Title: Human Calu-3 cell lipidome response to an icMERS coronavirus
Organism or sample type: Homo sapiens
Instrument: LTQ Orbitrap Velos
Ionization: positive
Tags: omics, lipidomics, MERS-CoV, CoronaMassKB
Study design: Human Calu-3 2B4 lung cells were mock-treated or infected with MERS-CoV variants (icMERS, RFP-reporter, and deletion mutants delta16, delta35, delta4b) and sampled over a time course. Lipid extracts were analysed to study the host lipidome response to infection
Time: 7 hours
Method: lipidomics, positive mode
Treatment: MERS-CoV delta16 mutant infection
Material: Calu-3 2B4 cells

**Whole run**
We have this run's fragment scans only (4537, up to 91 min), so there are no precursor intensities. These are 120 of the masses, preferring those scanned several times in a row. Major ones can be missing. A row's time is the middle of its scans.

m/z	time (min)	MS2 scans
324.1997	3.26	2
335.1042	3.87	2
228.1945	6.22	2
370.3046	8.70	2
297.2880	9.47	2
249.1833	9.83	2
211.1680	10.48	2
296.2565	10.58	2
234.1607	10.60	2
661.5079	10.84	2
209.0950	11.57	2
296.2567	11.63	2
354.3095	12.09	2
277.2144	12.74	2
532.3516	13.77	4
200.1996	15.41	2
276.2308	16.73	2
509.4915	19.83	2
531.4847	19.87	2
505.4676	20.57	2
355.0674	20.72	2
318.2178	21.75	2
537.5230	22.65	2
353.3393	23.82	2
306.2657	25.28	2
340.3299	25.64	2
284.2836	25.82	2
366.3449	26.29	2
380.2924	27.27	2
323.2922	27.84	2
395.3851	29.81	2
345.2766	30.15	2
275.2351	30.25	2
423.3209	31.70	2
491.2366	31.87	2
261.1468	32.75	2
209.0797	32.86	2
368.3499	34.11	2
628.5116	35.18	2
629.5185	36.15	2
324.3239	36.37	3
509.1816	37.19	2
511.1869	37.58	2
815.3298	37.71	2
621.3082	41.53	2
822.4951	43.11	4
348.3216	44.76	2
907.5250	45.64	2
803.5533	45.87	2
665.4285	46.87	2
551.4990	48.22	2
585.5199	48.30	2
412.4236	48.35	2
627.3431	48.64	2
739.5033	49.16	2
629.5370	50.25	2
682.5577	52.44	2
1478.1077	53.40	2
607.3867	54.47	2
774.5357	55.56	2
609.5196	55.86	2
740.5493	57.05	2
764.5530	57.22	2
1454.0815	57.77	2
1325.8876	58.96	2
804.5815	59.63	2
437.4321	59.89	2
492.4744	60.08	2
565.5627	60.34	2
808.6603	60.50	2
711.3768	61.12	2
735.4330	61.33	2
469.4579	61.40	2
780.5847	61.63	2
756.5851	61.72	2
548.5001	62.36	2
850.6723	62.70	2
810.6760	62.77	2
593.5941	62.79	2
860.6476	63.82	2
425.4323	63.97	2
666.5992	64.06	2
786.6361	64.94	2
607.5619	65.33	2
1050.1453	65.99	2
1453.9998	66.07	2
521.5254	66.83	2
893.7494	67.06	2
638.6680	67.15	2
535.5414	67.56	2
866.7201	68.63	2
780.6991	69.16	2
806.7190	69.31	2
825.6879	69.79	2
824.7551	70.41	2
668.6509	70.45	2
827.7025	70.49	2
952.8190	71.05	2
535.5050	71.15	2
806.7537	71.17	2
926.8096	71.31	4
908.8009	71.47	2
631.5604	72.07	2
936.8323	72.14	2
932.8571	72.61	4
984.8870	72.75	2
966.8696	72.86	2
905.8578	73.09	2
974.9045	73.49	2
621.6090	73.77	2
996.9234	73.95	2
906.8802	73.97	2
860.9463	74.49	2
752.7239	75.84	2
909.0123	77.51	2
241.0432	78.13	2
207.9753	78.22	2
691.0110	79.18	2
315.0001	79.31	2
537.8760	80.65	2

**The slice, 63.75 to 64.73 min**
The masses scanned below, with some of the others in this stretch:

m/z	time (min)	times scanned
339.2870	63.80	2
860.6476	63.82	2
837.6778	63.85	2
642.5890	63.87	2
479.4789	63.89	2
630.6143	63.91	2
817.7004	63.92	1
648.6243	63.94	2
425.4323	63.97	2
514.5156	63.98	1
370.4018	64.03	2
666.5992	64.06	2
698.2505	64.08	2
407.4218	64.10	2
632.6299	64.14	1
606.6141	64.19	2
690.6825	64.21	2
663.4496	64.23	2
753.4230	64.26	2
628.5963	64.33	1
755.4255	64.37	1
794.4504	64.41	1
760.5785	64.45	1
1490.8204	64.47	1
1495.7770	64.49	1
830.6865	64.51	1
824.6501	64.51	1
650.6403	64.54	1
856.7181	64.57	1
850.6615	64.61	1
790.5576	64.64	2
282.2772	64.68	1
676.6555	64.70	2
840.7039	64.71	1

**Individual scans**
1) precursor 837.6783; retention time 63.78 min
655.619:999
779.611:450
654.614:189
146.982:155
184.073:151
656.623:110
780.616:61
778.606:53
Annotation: [M+Na]+ of SM 42:1;O2, C47H95N2O6P. Confidence 0.95.
Fragment ions:
- 778.606 = C44H86NNaO6P+ (loss of C3H9N)
- 146.982 = C2H5NaO4P+

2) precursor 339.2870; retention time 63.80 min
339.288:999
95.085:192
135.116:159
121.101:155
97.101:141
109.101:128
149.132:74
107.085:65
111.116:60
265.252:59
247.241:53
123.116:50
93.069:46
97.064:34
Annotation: Ion C21H39O3+, likely [M+H-H2O]+ of C21H40O4; structure open. Confidence 0.84.
Fragment ions:
- 339.288 = C21H39O3+ precursor
- 265.252 = C18H33O+ (loss of C3H6O2)
- 247.241 = C18H31+ (loss of C3H8O3)
- 149.132 = C11H17+ (loss of C10H22O3)
- 135.116 = C10H15+
- 123.116 = C9H15+
- 121.101 = C9H13+
- 111.116 = C8H15+
- 109.101 = C8H13+
- 107.085 = C8H11+
- 97.101 = C7H13+
- 97.064 = C6H9O+
- 95.085 = C7H11+
- 93.069 = C7H9+

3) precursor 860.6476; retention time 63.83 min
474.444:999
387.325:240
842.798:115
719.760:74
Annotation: Ion formula C51H91NO7P+; adduct and structure open. This scan alone may not settle the call.

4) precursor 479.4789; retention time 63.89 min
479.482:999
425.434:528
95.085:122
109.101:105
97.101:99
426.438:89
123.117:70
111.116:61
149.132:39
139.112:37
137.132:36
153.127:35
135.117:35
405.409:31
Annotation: Best ion formula, uncertain: C32H63O2+. Confidence 0.58.
Fragment ions:
- 479.482 = C32H63O2+ precursor
- 425.434 = C28H57O2+ (loss of C4H6)
- 405.409 = C28H53O+ (loss of C4H10O)
- 153.127 = C10H17O+
- 149.132 = C11H17+
- 139.112 = C9H15O+
- 137.132 = C10H17+
- 135.117 = C10H15+
- 123.117 = C9H15+
- 111.116 = C8H15+
- 109.101 = C8H13+
- 97.101 = C7H13+
- 95.085 = C7H11+

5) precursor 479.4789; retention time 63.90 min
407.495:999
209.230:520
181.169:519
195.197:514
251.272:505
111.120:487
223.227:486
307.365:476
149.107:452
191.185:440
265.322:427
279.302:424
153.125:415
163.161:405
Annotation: Best ion formula, uncertain: C32H63O2+. This scan alone may not settle the call.

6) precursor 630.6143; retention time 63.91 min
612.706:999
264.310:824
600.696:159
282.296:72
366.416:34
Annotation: Ion formula C42H80NO2+; adduct and structure open. This scan alone may not settle the call. Much of the strong signal is not assigned to this ion.

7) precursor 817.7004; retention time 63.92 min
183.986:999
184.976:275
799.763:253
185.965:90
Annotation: Best ion formula, uncertain: C47H96N2O6P+. What was isolated is the M+2 isotope of that ion.

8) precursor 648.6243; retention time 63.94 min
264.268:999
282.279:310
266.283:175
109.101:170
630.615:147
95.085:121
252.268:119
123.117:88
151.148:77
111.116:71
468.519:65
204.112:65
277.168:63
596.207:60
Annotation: [M+H]+ of Cer 18:1;O2/24:1, C42H81NO3 (rule-based lipid annotation). Double-bond positions are not determined.
Fragment ions:
- 630.615 = C42H80NO2+ (loss of H2O)
- 282.279 = C18H36NO+
- 266.283 = C18H36N+
- 264.268 = C18H34N+
- 252.268 = C17H34N+
- 151.148 = C11H19+
- 123.117 = C9H15+
- 111.116 = C8H15+
- 109.101 = C8H13+
- 95.085 = C7H11+

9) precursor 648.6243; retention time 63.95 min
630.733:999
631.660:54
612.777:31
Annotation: Ion formula C42H82NO3+; adduct and structure open. This scan alone may not settle the call. Much of the strong signal is not assigned to this ion.

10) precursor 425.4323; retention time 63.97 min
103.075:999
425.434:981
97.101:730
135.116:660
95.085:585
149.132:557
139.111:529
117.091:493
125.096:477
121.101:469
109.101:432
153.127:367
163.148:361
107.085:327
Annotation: Tentatively methyl heptacosanoate, CCCCCCCCCCCCCCCCCCCCCCCCCCC(=O)OC or a related isomer (C28H56O2, [M+H]+). Confidence 0.50.
Fragment ions:
- 425.434 = C28H57O2+ precursor
- 163.148 = C12H19+
- 153.127 = C10H17O+
- 149.132 = C11H17+
- 139.111 = C9H15O+
- 135.116 = C10H15+
- 125.096 = C8H13O+
- 121.101 = C9H13+
- 117.091 = C6H13O2+
- 109.101 = C8H13+
- 107.085 = C8H11+
- 103.075 = C5H11O2+
- 97.101 = C7H13+
- 95.085 = C7H11+
Chance of each structure for C28H56O2 [M+H]+:
- methyl heptacosanoate, CCCCCCCCCCCCCCCCCCCCCCCCCCC(=O)OC, p=27%
- ethyl hexacosanoate, CCCCCCCCCCCCCCCCCCCCCCCCCC(=O)OCC, p=4%
- octacosanoate, CCCCCCCCCCCCCCCCCCCCCCCCCCCC(=O)O, p=3%
- none of these, p=66%

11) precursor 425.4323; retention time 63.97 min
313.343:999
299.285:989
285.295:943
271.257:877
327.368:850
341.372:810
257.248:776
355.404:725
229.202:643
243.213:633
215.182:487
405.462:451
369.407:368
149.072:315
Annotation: Best ion formula, uncertain: C28H57O2+. Much of the strong signal is not assigned to this ion.

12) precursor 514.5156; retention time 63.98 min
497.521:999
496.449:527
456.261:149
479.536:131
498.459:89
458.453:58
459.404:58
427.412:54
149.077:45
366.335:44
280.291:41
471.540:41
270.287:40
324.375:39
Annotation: Best ion formula, uncertain: C32H68NO3+. This scan alone may not settle the call.

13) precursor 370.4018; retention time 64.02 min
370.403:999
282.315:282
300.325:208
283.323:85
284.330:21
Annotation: Ion formula C24H52NO+; adduct and structure open. Confidence 0.99. Likely class: Organonitrogen compounds.
Fragment ions:
- 370.403 = C24H52NO+ precursor
- 300.325 = C19H42NO+ (loss of C5H10)
- 284.330 = C19H42N+ (loss of C5H10O)
- 282.315 = C19H40N+ (loss of C5H12O)

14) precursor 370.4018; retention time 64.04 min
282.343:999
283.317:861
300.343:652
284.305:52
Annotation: Ion formula C24H52NO+; adduct and structure open. This scan alone may not settle the call. Much of the strong signal is not assigned to this ion.

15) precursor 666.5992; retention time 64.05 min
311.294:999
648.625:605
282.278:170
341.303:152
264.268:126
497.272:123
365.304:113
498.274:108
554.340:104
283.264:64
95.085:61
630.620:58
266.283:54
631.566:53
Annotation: Ion C41H80NO5+, likely [M+NH4]+ of C41H76O5; structure open. Confidence 0.98. Likely class: Glycerolipids.
Fragment ions:
- 631.566 = C41H75O4+ (loss of H2O + NH3)
- 365.304 = C23H41O3+
- 341.303 = C21H41O3+
- 311.294 = C20H39O2+
- 282.278 = C18H36NO+
- 266.283 = C18H36N+
- 264.268 = C18H34N+
- 95.085 = C7H11+

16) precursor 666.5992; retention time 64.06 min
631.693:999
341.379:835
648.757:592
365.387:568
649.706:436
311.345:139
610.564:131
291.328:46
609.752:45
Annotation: Best ion formula, uncertain: C41H80NO5+. This scan alone may not settle the call. Much of the strong signal is not assigned to this ion.

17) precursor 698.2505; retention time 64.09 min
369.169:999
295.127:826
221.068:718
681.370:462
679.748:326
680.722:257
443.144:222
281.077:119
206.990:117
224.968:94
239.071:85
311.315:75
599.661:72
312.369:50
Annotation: Reads as siloxane background ion. This scan alone may not settle the call. Confidence 0.93.

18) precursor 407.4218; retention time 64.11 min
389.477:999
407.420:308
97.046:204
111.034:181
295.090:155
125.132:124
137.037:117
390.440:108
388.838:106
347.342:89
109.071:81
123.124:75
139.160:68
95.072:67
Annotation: Ion formula C28H55O+; adduct and structure open. This scan alone may not settle the call. Much of the strong signal is not assigned to this ion.

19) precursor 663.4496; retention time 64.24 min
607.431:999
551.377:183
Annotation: Ion formula C42H64O4P+; adduct and structure open. This scan alone may not settle the call.

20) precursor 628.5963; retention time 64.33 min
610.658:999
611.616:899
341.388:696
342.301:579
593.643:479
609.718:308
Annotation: Reads as inorganic or metal-containing ion. Confidence 0.65.

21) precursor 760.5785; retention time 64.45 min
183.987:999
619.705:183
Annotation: Ion formula C42H83NO8P+; adduct and structure open. This scan alone may not settle the call.

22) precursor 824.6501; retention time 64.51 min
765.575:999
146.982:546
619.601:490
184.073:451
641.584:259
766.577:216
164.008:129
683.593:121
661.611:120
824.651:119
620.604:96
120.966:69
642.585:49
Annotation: Tentatively the lipid PC O-38:1 (C46H92NO7P, [M+Na]+). Confidence 0.59.
Fragment ions:
- 824.651 = C46H92NNaO7P+ precursor
- 765.575 = C43H83NaO7P+ (loss of C3H9N)
- 164.008 = C2H8NNaO4P+
- 146.982 = C2H5NaO4P+

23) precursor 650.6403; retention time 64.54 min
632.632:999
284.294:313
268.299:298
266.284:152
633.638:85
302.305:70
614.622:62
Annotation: Tentatively the lipid Cer 42:1;O2 (C42H83NO3, [M+H]+). Confidence 0.67.
Fragment ions:
- 632.632 = C42H82NO2+ (loss of H2O)
- 614.622 = C42H80NO+ (loss of 2 H2O)
- 302.305 = C18H40NO2+
- 284.294 = C18H38NO+
- 268.299 = C18H38N+
- 266.284 = C18H36N+

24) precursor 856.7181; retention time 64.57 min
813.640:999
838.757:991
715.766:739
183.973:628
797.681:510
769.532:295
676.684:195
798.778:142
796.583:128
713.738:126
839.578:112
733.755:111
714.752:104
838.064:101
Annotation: Best ion formula, uncertain: C50H98NO9+. This scan alone may not settle the call. Much of the strong signal is not assigned to this ion.

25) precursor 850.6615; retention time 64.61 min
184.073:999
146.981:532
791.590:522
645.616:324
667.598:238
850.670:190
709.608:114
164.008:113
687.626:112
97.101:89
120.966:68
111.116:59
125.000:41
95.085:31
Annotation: Neutral losses: C3H9N to 791.590. Fragments with one fitting formula: 111.116 C8H15+, 97.101 C7H13+. No formula scored well. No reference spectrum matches.

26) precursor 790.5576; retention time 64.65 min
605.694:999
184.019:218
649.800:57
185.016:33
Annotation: Best ion formula, uncertain: C42H81NO10P+. This scan alone may not settle the call. Much of the strong signal is not assigned to this ion.

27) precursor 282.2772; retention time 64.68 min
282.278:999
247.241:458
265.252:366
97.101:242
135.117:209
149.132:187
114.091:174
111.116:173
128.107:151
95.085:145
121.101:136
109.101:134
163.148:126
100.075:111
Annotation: Lipid FA 18:1 amide (C18H35NO, [M+H]+), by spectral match. The chain is known only by its carbons and double bonds.
Fragment ions:
- 282.278 = C18H36NO+ precursor
- 265.252 = C18H33O+ (loss of NH3)
- 247.241 = C18H31+ (loss of H2O + NH3)
- 149.132 = C11H17+
- 135.117 = C10H15+
- 128.107 = C7H14NO+ (loss of C11H22)
- 121.101 = C9H13+
- 114.091 = C6H12NO+ (loss of C12H24)
- 111.116 = C8H15+ (loss of C10H21NO)
- 109.101 = C8H13+ (loss of C10H23NO)
- 100.075 = C5H10NO+ (loss of C13H26)
- 97.101 = C7H13+ (loss of C11H23NO)
- 95.085 = C7H11+ (loss of C11H25NO)

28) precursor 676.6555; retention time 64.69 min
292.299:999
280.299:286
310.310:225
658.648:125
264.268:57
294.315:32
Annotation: Ion C44H86NO3+, likely [M+H]+ of C44H85NO3; structure open. Confidence 0.99. Likely class: Sphingolipids.
Fragment ions:
- 658.648 = C44H84NO2+ (loss of H2O)
- 310.310 = C20H40NO+
- 292.299 = C20H38N+
- 280.299 = C19H38N+
- 264.268 = C18H34N+

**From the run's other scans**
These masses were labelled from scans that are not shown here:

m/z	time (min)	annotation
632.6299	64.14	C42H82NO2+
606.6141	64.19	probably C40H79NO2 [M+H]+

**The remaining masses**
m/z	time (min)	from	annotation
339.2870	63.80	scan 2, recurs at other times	probably C21H40O4 [M+H-H2O]+ (perhaps background, or a peak's tail)
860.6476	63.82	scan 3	probably C51H91NO7P+
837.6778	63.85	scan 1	SM 42:1;O2, C47H95N2O6P [M+Na]+
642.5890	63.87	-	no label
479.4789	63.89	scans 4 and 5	tentatively C32H63O2+
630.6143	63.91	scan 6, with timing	probably [M+H-H2O]+ of the molecule that gives 648.6243 (Cer 18:1;O2/24:1)
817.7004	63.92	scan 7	perhaps an isotope peak of C47H96N2O6P+
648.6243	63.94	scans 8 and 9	Cer 18:1;O2/24:1, C42H81NO3 [M+H]+
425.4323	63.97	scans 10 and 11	tentatively methyl heptacosanoate or an isomer, C28H56O2 [M+H]+
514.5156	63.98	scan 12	tentatively C32H68NO3+
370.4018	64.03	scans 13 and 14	C24H52NO+
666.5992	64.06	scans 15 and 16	probably C41H76O5 [M+NH4]+
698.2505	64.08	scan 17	probably a siloxane background ion
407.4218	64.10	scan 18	probably C28H55O+ (the spectrum may be mixed)
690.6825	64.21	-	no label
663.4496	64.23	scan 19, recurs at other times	probably C42H64O4P+ (perhaps background, or a peak's tail)
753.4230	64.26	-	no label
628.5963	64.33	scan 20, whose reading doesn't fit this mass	no label
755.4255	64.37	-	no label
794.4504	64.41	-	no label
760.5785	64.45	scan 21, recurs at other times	probably C42H83NO8P+ (perhaps background, or a peak's tail)
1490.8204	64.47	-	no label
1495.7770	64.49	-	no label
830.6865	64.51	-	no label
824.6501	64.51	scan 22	tentatively PC O-38:1, C46H92NO7P [M+Na]+
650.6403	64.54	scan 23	tentatively Cer 42:1;O2, C42H83NO3 [M+H]+
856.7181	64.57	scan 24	tentatively C50H98NO9+ (the spectrum may be mixed)
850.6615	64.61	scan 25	no label
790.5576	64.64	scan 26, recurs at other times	tentatively C42H81NO10P+ (the spectrum may be mixed) (perhaps background, or a peak's tail)
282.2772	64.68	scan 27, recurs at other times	putatively FA 18:1 amide, C18H35NO [M+H]+, usually a lab contaminant (perhaps background, or a peak's tail)
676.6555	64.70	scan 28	probably C44H85NO3 [M+H]+
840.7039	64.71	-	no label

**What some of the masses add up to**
- At 63.94 min, 2 masses probably come from one molecule, Cer 18:1;O2/24:1 (C42H81NO3): 648.6243 [M+H]+ and 630.6143 [M+H-H2O]+.